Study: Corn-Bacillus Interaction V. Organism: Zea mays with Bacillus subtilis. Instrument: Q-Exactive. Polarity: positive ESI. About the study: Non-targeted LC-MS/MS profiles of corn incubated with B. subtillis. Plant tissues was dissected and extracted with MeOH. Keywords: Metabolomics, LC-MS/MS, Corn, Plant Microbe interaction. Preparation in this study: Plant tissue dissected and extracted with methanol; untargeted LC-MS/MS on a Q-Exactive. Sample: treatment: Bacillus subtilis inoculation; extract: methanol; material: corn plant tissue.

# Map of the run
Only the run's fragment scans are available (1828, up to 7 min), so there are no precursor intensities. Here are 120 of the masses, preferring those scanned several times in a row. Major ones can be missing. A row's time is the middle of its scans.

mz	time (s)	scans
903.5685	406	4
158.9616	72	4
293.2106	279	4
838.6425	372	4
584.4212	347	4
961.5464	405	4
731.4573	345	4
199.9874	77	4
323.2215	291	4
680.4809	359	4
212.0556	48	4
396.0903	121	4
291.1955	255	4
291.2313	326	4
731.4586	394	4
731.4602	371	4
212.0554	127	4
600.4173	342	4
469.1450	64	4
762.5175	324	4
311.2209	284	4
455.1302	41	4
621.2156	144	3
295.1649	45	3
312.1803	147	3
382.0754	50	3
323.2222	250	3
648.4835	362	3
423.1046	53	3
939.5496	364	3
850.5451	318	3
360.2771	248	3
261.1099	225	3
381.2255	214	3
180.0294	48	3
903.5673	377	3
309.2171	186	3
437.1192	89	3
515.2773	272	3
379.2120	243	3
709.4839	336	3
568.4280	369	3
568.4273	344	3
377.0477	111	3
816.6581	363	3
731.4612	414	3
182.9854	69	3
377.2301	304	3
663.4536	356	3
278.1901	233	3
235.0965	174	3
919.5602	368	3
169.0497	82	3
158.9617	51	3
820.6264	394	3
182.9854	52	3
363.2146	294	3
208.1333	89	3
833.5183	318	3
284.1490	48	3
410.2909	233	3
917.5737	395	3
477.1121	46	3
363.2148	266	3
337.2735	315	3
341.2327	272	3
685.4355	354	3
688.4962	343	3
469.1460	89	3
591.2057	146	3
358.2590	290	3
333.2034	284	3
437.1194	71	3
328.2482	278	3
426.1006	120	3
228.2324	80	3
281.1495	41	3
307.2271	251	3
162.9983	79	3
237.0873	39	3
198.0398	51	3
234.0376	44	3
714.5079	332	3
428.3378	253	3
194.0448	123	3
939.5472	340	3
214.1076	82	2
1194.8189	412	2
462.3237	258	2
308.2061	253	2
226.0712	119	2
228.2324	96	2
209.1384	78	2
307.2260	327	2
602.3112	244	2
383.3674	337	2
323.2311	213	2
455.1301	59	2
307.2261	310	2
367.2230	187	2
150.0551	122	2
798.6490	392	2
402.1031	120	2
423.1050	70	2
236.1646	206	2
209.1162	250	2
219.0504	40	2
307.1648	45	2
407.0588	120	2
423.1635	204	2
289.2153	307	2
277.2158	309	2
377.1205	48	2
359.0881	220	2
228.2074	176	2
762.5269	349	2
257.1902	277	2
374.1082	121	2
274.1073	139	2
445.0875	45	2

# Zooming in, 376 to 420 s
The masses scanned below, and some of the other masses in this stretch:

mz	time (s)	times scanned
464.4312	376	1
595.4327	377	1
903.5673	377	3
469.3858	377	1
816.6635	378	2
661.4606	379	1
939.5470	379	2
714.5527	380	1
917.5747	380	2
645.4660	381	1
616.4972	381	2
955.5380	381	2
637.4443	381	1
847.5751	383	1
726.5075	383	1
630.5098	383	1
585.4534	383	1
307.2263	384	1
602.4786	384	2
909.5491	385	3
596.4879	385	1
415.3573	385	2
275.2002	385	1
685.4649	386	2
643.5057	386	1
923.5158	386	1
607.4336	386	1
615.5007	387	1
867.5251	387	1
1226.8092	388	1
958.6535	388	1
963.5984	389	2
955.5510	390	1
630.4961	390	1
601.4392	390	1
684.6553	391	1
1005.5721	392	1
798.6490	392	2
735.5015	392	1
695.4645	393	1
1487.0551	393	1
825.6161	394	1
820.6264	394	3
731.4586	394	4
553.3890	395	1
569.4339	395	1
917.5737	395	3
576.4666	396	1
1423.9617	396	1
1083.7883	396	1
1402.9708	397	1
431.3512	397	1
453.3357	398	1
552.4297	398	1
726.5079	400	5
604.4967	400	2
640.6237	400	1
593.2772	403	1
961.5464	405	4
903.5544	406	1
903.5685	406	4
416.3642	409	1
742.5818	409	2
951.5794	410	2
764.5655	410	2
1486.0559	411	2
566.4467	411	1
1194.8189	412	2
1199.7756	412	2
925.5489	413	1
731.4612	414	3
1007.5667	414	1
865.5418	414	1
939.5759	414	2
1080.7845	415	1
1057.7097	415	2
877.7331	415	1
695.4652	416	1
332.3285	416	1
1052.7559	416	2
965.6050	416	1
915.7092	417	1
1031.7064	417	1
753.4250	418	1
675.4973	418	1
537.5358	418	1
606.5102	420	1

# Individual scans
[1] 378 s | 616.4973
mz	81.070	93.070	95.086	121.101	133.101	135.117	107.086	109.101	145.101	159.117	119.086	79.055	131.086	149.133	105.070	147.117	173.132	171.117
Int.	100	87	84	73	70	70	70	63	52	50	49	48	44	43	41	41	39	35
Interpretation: C38H66NO5+; most likely C38H62O5 as [M+NH4]+. No structure assigned.
Assigned peaks: m/z 173.132 C13H17+; m/z 171.117 C13H15+; m/z 159.117 C12H15+; m/z 149.133 C11H17+; m/z 147.117 C11H15+; m/z 145.101 C11H13+; m/z 135.117 C10H15+; m/z 133.101 C10H13+; m/z 131.086 C10H11+; m/z 121.101 C9H13+; m/z 119.086 C9H11+; m/z 109.101 C8H13+; m/z 107.086 C8H11+; m/z 105.070 C8H9+; m/z 95.086 C7H11+; m/z 93.070 C7H9+; m/z 81.070 C6H9+; m/z 79.055 C6H7+

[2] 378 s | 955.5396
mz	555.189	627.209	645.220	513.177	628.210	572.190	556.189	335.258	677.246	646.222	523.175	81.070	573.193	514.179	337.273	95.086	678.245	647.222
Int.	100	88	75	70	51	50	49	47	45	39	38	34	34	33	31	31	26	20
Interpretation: Small ions: 95.086 C7H11+, 81.070 C6H9+.

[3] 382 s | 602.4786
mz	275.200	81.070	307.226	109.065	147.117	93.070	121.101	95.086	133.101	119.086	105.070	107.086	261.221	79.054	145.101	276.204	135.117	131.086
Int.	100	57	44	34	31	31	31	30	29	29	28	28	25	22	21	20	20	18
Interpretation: Best ion formula, uncertain: C37H64NO5+.
Assigned peaks: m/z 307.226 C19H31O3+; m/z 275.200 C18H27O2+; m/z 261.221 C18H29O+; m/z 147.117 C11H15+; m/z 145.101 C11H13+; m/z 135.117 C10H15+; m/z 133.101 C10H13+; m/z 131.086 C10H11+; m/z 121.101 C9H13+; m/z 119.086 C9H11+; m/z 109.065 C7H9O+; m/z 107.086 C8H11+; m/z 105.070 C8H9+; m/z 95.086 C7H11+; m/z 93.070 C7H9+; m/z 81.070 C6H9+; m/z 79.054 C6H7+

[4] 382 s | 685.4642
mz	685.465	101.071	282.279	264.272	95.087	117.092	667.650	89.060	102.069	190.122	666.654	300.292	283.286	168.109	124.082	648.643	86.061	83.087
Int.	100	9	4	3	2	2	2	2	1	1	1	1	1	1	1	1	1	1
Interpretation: Small ions: 101.071 C4H9N2O+, 95.087 C7H11+, 89.060 C4H9O2+, 86.061 C4H8NO+.

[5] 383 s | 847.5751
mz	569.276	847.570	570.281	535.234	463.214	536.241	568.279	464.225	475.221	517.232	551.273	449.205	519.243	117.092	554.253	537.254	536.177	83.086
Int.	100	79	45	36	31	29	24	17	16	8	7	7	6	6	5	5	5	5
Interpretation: Best ion formula, uncertain: C53H75N4O5+.
Assigned peaks: m/z 847.570 C53H75N4O5+ precursor; m/z 569.276 C33H37N4O5+; m/z 568.279 C34H38N3O5+; m/z 536.241 C34H34NO5+; m/z 535.234 C32H31N4O4+; m/z 475.221 C28H31N2O5+; m/z 464.225 C34H28N2+•; m/z 449.205 C26H29N2O5+; m/z 83.086 C6H11+

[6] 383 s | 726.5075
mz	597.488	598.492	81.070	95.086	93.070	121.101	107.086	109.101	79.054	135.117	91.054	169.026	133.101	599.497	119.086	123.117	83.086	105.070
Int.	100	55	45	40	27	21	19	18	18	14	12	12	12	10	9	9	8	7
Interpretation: Tentatively CCC=CCC=CCC=CCCCCCCCC(=O)OC(COC(=O)CCCCCCCC=CCC=CCCCCC)COP(=O)(O)OC or a related isomer (C40H69O8P, [M+NH4]+). Class: Glycerophospholipids.
Assigned peaks: m/z 169.026 C4H10O5P+; m/z 135.117 C10H15+; m/z 133.101 C10H13+; m/z 123.117 C9H15+; m/z 121.101 C9H13+; m/z 119.086 C9H11+; m/z 109.101 C8H13+; m/z 107.086 C8H11+; m/z 105.070 C8H9+; m/z 95.086 C7H11+; m/z 93.070 C7H9+; m/z 91.054 C7H7+; m/z 83.086 C6H11+; m/z 81.070 C6H9+; m/z 79.054 C6H7+

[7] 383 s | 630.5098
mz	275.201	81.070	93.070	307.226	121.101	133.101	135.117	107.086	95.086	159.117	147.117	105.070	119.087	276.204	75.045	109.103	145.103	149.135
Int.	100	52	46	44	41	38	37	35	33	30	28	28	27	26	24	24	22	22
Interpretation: C39H68NO5+; most likely C39H64O5 as [M+NH4]+. No structure assigned.
Assigned peaks: m/z 307.226 C19H31O3+; m/z 275.201 C18H27O2+; m/z 159.117 C12H15+; m/z 147.117 C11H15+; m/z 135.117 C10H15+; m/z 133.101 C10H13+; m/z 121.101 C9H13+; m/z 107.086 C8H11+; m/z 105.070 C8H9+; m/z 95.086 C7H11+; m/z 93.070 C7H9+; m/z 81.070 C6H9+; m/z 75.045 C3H7O2+

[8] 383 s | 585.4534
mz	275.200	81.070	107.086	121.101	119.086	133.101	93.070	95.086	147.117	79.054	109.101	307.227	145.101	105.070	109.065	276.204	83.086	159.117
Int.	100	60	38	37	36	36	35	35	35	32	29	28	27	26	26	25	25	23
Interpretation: Best ion formula, uncertain: C37H61O5+.
Assigned peaks: m/z 307.227 C19H31O3+; m/z 275.200 C18H27O2+; m/z 159.117 C12H15+; m/z 147.117 C11H15+; m/z 145.101 C11H13+; m/z 133.101 C10H13+; m/z 121.101 C9H13+; m/z 119.086 C9H11+; m/z 109.101 C8H13+; m/z 109.065 C7H9O+; m/z 107.086 C8H11+; m/z 105.070 C8H9+; m/z 95.086 C7H11+; m/z 93.070 C7H9+; m/z 83.086 C6H11+; m/z 81.070 C6H9+; m/z 79.054 C6H7+

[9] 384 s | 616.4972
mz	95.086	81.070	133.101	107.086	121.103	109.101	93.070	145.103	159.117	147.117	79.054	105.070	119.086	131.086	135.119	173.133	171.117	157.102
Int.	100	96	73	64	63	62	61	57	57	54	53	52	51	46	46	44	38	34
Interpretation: C38H66NO5+; most likely C38H62O5 as [M+NH4]+. No structure assigned.
Assigned peaks: m/z 173.133 C13H17+; m/z 171.117 C13H15+; m/z 159.117 C12H15+; m/z 157.102 C12H13+; m/z 147.117 C11H15+; m/z 133.101 C10H13+; m/z 131.086 C10H11+; m/z 119.086 C9H11+; m/z 109.101 C8H13+; m/z 107.086 C8H11+; m/z 105.070 C8H9+; m/z 95.086 C7H11+; m/z 93.070 C7H9+; m/z 81.070 C6H9+; m/z 79.054 C6H7+

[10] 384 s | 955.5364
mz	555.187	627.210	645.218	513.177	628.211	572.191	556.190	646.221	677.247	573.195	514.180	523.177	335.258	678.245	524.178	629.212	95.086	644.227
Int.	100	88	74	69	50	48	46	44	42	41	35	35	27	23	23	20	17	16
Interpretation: Small ions: 95.086 C7H11+.

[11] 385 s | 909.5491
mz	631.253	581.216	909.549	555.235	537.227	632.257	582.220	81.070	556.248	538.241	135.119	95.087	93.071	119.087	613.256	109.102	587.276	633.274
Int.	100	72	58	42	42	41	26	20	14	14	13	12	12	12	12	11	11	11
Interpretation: C55H74N4NaO6+; most likely C55H74N4O6 as [M+Na]+. No structure assigned. Class: Tetrapyrroles and derivatives. This ion alone may not settle the call.
Assigned peaks: m/z 909.549 C55H74N4NaO6+ precursor; m/z 633.274 C37H37N4O6+; m/z 581.216 C34H30N4NaO4+; m/z 555.235 C33H32N4NaO3+; m/z 538.241 C31H35N2NaO5+•; m/z 95.087 C7H11+; m/z 81.070 C6H9+

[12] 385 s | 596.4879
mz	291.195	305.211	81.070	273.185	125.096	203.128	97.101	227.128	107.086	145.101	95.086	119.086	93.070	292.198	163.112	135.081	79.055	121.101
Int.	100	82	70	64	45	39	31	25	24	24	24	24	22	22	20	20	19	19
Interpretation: Tentative formulas, best first: C35H66NO6+ 0.75. Top candidate: [M+NH4]+ of C35H62O6. Under C35H66NO6+: fragment formulas: 305.211 C19H29O3+, 291.195 C18H27O3+, 273.185 C18H25O2+, 227.128 C12H19O4+, 203.128 C10H19O4+, 163.112 C11H15O+, 145.101 C11H13+, 135.081 C9H11O+, 125.096 C8H13O+, 121.101 C9H13+, 119.086 C9H11+, 107.086 C8H11+, 97.101 C7H13+, 95.086 C7H11+, 93.070 C7H9+, 81.070 C6H9+, 79.055 C6H7+.

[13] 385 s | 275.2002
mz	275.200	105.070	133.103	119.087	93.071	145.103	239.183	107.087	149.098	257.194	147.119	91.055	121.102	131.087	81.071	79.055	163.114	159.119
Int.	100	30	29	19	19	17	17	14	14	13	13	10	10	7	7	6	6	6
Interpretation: The ion is C18H27O2+. May be an in-source fragment.

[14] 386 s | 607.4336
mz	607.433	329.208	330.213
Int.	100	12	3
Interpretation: Best ion formula, uncertain: C37H60NaO5+.
Assigned peaks: m/z 607.433 C37H60NaO5+ precursor; m/z 329.208 C19H30NaO3+

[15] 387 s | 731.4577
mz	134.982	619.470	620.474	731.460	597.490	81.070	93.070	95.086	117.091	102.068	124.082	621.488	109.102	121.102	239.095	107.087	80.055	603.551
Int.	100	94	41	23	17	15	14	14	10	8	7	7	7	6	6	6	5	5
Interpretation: C40H69NaO8P+; most likely C40H69O8P as [M+Na]+. No structure assigned. Class: Glycerophospholipids. A better scan would help confirm this.
Assigned peaks: m/z 731.460 C40H69NaO8P+ precursor; m/z 621.488 C39H66NaO4+; m/z 597.490 C39H65O4+; m/z 134.982 CH5NaO4P+; m/z 117.091 C6H13O2+; m/z 107.087 C8H11+; m/z 95.086 C7H11+; m/z 93.070 C7H9+; m/z 81.070 C6H9+

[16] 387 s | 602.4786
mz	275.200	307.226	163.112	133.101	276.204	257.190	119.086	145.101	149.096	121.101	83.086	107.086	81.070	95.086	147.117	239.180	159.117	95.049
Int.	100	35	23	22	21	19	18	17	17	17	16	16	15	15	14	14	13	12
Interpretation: Best ion formula, uncertain: C37H64NO5+.
Assigned peaks: m/z 307.226 C19H31O3+; m/z 275.200 C18H27O2+; m/z 257.190 C18H25O+; m/z 239.180 C18H23+; m/z 163.112 C11H15O+; m/z 159.117 C12H15+; m/z 149.096 C10H13O+; m/z 147.117 C11H15+; m/z 145.101 C11H13+; m/z 133.101 C10H13+; m/z 121.101 C9H13+; m/z 119.086 C9H11+; m/z 107.086 C8H11+; m/z 95.086 C7H11+; m/z 95.049 C6H7O+; m/z 83.086 C6H11+; m/z 81.070 C6H9+

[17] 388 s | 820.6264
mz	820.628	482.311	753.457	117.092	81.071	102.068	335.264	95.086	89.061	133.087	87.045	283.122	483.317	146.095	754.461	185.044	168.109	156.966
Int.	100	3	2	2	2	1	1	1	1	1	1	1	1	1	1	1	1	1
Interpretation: Small ions: 95.086 C7H11+, 89.061 C4H9O2+, 87.045 C4H7O2+, 81.071 C6H9+.

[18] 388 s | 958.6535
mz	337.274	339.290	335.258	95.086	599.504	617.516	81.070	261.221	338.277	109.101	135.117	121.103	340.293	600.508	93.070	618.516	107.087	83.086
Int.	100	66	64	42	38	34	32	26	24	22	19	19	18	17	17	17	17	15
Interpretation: Small ions: 135.117 C10H15+, 109.101 C8H13+, 95.086 C7H11+, 93.070 C7H9+, 83.086 C6H11+, 81.070 C6H9+.

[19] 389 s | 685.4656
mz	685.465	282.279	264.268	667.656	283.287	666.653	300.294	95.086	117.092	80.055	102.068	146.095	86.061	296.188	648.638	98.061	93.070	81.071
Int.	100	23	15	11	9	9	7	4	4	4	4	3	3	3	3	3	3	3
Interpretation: Small ions: 98.061 C5H8NO+, 95.086 C7H11+, 93.070 C7H9+, 86.061 C4H8NO+, 81.071 C6H9+.

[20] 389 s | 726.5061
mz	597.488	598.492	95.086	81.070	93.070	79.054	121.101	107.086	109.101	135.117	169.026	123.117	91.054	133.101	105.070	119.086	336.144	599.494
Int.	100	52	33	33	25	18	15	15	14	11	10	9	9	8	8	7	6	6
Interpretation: Tentatively CCC=CCC=CCC=CCCCCCCCC(=O)OC(COC(=O)CCCCCCCC=CCC=CCCCCC)COP(=O)(O)OC or a related isomer (C40H69O8P, [M+NH4]+). Class: Glycerophospholipids.
Assigned peaks: m/z 169.026 C4H10O5P+; m/z 135.117 C10H15+; m/z 133.101 C10H13+; m/z 123.117 C9H15+; m/z 121.101 C9H13+; m/z 119.086 C9H11+; m/z 109.101 C8H13+; m/z 107.086 C8H11+; m/z 105.070 C8H9+; m/z 95.086 C7H11+; m/z 93.070 C7H9+; m/z 91.054 C7H7+; m/z 81.070 C6H9+; m/z 79.054 C6H7+

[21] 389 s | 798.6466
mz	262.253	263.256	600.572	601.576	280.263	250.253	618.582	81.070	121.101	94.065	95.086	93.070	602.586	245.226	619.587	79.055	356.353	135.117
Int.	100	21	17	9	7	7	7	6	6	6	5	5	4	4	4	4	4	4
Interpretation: Tentatively the lipid HexCer 40:2;O3 (C46H87NO9, [M+H]+).
Assigned peaks: m/z 618.582 C40H76NO3+; m/z 602.586 C40H76NO2+; m/z 601.576 C37H77O5+; m/z 600.572 C40H74NO2+; m/z 280.263 C18H34NO+; m/z 262.253 C18H32N+; m/z 250.253 C17H32N+; m/z 121.101 C9H13+; m/z 95.086 C7H11+; m/z 94.065 C6H8N+; m/z 93.070 C7H9+; m/z 81.070 C6H9+

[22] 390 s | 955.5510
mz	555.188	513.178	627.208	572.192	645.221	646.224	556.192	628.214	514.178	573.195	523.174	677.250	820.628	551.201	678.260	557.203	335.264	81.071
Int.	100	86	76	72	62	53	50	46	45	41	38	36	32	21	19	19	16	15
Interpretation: Small ions: 81.071 C6H9+.

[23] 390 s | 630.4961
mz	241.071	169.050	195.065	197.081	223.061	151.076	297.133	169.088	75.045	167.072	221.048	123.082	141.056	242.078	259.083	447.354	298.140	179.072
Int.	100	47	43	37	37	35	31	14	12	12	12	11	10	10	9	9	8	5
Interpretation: C35H68NO8+; most likely C35H64O8 as [M+NH4]+. No structure assigned.
Assigned peaks: m/z 297.133 C15H21O6+; m/z 241.071 C11H13O6+; m/z 223.061 C11H11O5+; m/z 197.081 C10H13O4+; m/z 195.065 C10H11O4+; m/z 169.088 C12H11N+•; m/z 169.050 C8H9O4+; m/z 167.072 C12H9N+•; m/z 151.076 C9H11O2+

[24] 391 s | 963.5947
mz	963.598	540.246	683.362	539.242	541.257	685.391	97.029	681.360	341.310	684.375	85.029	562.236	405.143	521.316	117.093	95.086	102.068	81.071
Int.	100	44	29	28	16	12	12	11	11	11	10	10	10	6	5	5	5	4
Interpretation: Small ions: 97.029 C5H5O2+, 95.086 C7H11+, 85.029 C4H5O2+, 81.071 C6H9+.

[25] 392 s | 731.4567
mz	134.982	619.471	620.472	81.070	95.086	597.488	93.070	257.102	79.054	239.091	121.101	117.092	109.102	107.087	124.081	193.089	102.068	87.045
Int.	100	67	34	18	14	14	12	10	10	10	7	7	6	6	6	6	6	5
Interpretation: Small ions: 121.101 C9H13+, 109.102 C8H13+, 95.086 C7H11+, 93.070 C7H9+, 81.070 C6H9+, 79.054 C6H7+.

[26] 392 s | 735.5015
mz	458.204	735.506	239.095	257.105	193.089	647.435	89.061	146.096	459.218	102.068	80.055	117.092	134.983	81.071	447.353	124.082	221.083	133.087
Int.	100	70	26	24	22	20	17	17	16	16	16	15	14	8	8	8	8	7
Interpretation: Small ions: 146.096 C10H12N+, 133.087 C6H13O3+, 117.092 C6H13O2+, 81.071 C6H9+.

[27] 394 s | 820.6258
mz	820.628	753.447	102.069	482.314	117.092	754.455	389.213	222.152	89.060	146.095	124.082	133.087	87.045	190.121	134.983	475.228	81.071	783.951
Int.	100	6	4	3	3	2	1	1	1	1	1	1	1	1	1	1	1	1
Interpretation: Appears at about the same time as scan 21, and together they fit one molecule, C46H87NO9, as [M+H]+ there and [M+Na]+ here. Without that clue: Small ions: 89.060 C4H9O2+, 87.045 C4H7O2+, 81.071 C6H9+.

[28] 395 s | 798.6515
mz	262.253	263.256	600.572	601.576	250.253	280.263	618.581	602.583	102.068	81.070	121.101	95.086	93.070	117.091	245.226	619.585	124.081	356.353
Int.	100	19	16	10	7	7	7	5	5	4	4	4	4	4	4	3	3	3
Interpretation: Tentatively the lipid HexCer 40:2;O3 (C46H87NO9, [M+H]+).
Assigned peaks: m/z 618.581 C40H76NO3+; m/z 601.576 C37H77O5+; m/z 600.572 C40H74NO2+; m/z 280.263 C18H34NO+; m/z 262.253 C18H32N+; m/z 250.253 C17H32N+; m/z 121.101 C9H13+; m/z 95.086 C7H11+; m/z 81.070 C6H9+

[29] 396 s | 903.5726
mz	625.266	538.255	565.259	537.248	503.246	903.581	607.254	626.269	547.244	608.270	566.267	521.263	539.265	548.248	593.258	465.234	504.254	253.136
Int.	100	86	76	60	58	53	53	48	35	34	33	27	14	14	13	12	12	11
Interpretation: Unknown.

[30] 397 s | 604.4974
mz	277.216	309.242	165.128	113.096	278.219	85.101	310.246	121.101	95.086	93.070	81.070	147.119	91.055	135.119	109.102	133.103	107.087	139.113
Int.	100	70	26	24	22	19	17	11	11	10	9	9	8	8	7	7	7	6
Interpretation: C37H66NO5+; most likely C37H62O5 as [M+NH4]+. No structure assigned.
Assigned peaks: m/z 309.242 C19H33O3+; m/z 277.216 C18H29O2+; m/z 165.128 C11H17O+; m/z 121.101 C9H13+; m/z 113.096 C7H13O+; m/z 95.086 C7H11+; m/z 93.070 C7H9+; m/z 91.055 C7H7+; m/z 85.101 C6H13+; m/z 81.070 C6H9+

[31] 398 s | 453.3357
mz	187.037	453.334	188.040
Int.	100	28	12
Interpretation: Best ion formula, uncertain: C28H46NaO3+.
Assigned peaks: m/z 453.334 C28H46NaO3+ precursor; m/z 187.037 C9H8NaO3+
Structure candidates for C28H46O3 [M+Na]+, most likely first: Cc1c(O)cc2c(c1C=O)OC(C)(CCCC(C)CCCC(C)CCCC(C)C)CC2, p=0.11; Cc1cc(O)c(C=O)c2c1OC(C)(CCCC(C)CCCC(C)CCCC(C)C)CC2, p=0.10; CC(=O)c1c(O)ccc2c1OC(C)(CCCC(C)CCCC(C)CCCC(C)C)CC2, p=0.06; CC(=O)c1cc2c(cc1O)OC(C)(CCCC(C)CCCC(C)CCCC(C)C)CC2, p=0.04; other, p=0.69

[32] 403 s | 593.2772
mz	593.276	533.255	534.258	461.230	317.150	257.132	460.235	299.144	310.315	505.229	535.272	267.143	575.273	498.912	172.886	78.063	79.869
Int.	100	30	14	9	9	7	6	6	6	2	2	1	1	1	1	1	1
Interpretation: Best ion formula, uncertain: C35H37N4O5+. A better scan would help confirm this.
Assigned peaks: m/z 593.276 C35H37N4O5+ precursor; m/z 535.272 C33H35N4O3+ loss of C2H2O2; m/z 533.255 C33H33N4O3+ loss of C2H4O2; m/z 461.230 C29H33O5+; m/z 460.235 C28H32N2O4+•; m/z 317.150 C17H21N2O4+; m/z 299.144 C22H19O+; m/z 257.132 C20H17+

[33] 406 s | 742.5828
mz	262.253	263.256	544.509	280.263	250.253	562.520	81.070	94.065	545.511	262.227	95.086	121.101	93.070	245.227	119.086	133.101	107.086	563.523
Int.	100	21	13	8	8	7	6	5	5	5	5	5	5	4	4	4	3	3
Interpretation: [M+H]+ of HexCer 36:2;O3, C42H79NO9.
Assigned peaks: m/z 562.520 C36H68NO3+; m/z 544.509 C36H66NO2+; m/z 280.263 C18H34NO+; m/z 262.253 C18H32N+; m/z 250.253 C17H32N+; m/z 121.101 C9H13+; m/z 95.086 C7H11+; m/z 94.065 C6H8N+; m/z 93.070 C7H9+; m/z 81.070 C6H9+

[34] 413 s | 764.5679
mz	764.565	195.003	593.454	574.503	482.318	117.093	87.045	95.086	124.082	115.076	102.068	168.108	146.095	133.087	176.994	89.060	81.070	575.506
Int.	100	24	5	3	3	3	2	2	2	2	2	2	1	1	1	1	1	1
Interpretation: Comes out with scan 33, and the two masses fit one molecule, C42H79NO9, as [M+H]+ there and [M+Na]+ here. That would make the ion C42H79NNaO9+.

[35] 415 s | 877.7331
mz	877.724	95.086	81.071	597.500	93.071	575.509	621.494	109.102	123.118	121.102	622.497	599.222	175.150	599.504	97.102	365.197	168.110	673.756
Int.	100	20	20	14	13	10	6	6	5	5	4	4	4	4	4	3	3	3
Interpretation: Small ions: 109.102 C8H13+, 97.102 C7H13+, 95.086 C7H11+, 81.071 C6H9+.

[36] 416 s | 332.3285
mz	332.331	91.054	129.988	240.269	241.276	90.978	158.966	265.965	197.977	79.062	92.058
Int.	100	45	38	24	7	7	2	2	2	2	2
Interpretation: [M]+ of C23H42N; probably Benzyl-dimethyl-tetradecylammonium, CCCCCCCCCCCCCC[N+](C)(C)Cc1ccccc1 or a near isomer. Class: Benzene and substituted derivatives.
Assigned peaks: m/z 332.331 C23H42N+ precursor; m/z 240.269 C16H34N+ loss of C7H8; m/z 91.054 C7H7+

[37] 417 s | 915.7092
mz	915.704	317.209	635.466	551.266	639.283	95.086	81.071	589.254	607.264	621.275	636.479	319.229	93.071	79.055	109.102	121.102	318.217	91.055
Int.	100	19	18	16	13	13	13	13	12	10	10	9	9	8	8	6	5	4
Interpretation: Small ions: 121.102 C9H13+, 109.102 C8H13+, 95.086 C7H11+, 93.071 C7H9+, 91.055 C7H7+, 81.071 C6H9+, 79.055 C6H7+.

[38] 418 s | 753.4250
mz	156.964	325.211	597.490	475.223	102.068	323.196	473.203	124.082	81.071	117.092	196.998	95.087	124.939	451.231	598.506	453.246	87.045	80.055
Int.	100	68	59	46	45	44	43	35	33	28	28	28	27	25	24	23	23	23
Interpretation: Small ions: 81.071 C6H9+.

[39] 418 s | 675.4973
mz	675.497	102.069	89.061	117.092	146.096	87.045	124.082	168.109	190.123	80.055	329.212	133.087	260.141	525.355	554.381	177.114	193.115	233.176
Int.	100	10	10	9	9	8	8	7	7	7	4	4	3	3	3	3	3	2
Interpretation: Small ions: 146.096 C10H12N+, 87.045 C4H7O2+.

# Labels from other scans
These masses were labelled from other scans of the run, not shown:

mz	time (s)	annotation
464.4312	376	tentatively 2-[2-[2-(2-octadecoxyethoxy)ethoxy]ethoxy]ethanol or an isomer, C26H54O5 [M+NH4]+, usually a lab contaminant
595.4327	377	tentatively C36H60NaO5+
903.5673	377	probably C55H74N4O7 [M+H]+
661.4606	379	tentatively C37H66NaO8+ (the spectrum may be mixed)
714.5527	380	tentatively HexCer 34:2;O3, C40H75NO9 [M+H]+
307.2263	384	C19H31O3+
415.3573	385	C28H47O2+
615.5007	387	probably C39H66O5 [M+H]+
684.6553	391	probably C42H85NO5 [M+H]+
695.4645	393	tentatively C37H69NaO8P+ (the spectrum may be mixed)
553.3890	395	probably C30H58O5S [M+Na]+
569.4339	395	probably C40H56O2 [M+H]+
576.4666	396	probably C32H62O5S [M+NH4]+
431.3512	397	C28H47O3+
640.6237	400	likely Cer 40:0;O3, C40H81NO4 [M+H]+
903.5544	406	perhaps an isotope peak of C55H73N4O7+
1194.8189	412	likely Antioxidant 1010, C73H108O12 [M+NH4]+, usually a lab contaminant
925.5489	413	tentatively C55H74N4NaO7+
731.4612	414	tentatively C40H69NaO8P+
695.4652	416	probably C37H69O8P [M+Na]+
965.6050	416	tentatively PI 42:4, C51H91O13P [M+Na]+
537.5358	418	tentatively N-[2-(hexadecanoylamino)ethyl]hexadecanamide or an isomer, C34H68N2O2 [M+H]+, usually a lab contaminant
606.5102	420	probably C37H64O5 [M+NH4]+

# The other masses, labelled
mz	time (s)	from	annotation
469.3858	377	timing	probably [M+Na]+ of the molecule that gives 464.4312 (C26H54O5), usually a lab contaminant
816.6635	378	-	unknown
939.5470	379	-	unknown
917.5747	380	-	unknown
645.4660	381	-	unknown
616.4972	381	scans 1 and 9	probably C38H62O5 [M+NH4]+
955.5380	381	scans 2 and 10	unknown
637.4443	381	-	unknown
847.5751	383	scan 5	tentatively C53H75N4O5+
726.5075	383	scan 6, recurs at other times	tentatively CCC=CCC=CCC=CCCCCCCCC(=O)OC(COC(=O)CCCCCCCC=CCC=CCCCCC)COP(=O)(O)OC or an isomer, C40H69O8P [M+NH4]+ (perhaps background, or a peak's tail)
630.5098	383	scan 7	probably C39H64O5 [M+NH4]+
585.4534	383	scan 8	tentatively C37H61O5+
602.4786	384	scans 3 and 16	tentatively C37H64NO5+
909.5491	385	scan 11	probably C55H74N4O6 [M+Na]+
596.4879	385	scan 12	unknown
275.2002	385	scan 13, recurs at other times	probably C18H27O2+ (perhaps background, or a peak's tail)
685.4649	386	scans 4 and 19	unknown
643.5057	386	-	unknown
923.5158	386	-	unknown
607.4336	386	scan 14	tentatively C37H60NaO5+
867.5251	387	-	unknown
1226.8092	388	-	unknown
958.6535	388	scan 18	unknown
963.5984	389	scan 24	unknown
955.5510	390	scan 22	unknown
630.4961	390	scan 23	probably C35H64O8 [M+NH4]+
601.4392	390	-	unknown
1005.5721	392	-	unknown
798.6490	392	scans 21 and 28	tentatively HexCer 40:2;O3, C46H87NO9 [M+H]+
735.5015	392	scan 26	unknown
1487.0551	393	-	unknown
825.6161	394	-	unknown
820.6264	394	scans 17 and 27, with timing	probably [M+Na]+ of the molecule that gives 798.6490 (tentatively HexCer 40:2;O3)
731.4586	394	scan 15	probably C40H69O8P [M+Na]+
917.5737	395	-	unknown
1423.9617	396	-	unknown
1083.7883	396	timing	probably [2M+Na]+ of the molecule that gives 553.3890 (C30H58O5S)
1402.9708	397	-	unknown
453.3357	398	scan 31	tentatively C28H46NaO3+
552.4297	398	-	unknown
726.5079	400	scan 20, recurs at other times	tentatively CCC=CCC=CCC=CCCCCCCCC(=O)OC(COC(=O)CCCCCCCC=CCC=CCCCCC)COP(=O)(O)OC or an isomer, C40H69O8P [M+NH4]+ (perhaps background, or a peak's tail)
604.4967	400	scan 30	probably C37H62O5 [M+NH4]+
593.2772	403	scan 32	tentatively C35H37N4O5+
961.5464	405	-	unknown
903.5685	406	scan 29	unknown
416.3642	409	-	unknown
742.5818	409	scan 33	HexCer 36:2;O3, C42H79NO9 [M+H]+
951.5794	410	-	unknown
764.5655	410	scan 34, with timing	probably [M+Na]+ of the molecule that gives 742.5818 (HexCer 36:2;O3)
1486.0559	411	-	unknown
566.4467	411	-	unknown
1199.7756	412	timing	probably [M+Na]+ of the molecule that gives 1194.8189 (likely Antioxidant 1010), usually a lab contaminant
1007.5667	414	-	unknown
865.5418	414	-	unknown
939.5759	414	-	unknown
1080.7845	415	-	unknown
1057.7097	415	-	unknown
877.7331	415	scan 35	unknown
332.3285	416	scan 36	likely Benzyl-dimethyl-tetradecylammonium or an isomer, C23H42N [M]+, usually a lab contaminant
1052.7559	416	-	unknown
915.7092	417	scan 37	unknown
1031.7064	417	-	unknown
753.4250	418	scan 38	unknown
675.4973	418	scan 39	unknown

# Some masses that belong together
- At 376 s, 2 masses probably come from one molecule, tentatively 2-[2-[2-(2-octadecoxyethoxy)ethoxy]ethoxy]ethanol or an isomer (C26H54O5), usually a lab contaminant: 464.4312 [M+NH4]+ and 469.3858 [M+Na]+.
- At 392 s, 2 masses probably come from one molecule, tentatively HexCer 40:2;O3 (C46H87NO9): 798.6490 [M+H]+ and 820.6264 [M+Na]+.
- At 395 s, 2 masses probably come from one molecule, C30H58O5S: 553.3890 [M+Na]+ and 1083.7883 [2M+Na]+.
- At 409 s, 2 masses probably come from one molecule, HexCer 36:2;O3 (C42H79NO9): 742.5818 [M+H]+ and 764.5655 [M+Na]+.
- At 412 s, 2 masses probably come from one molecule, likely Antioxidant 1010 (C73H108O12), usually a lab contaminant: 1194.8189 [M+NH4]+ and 1199.7756 [M+Na]+.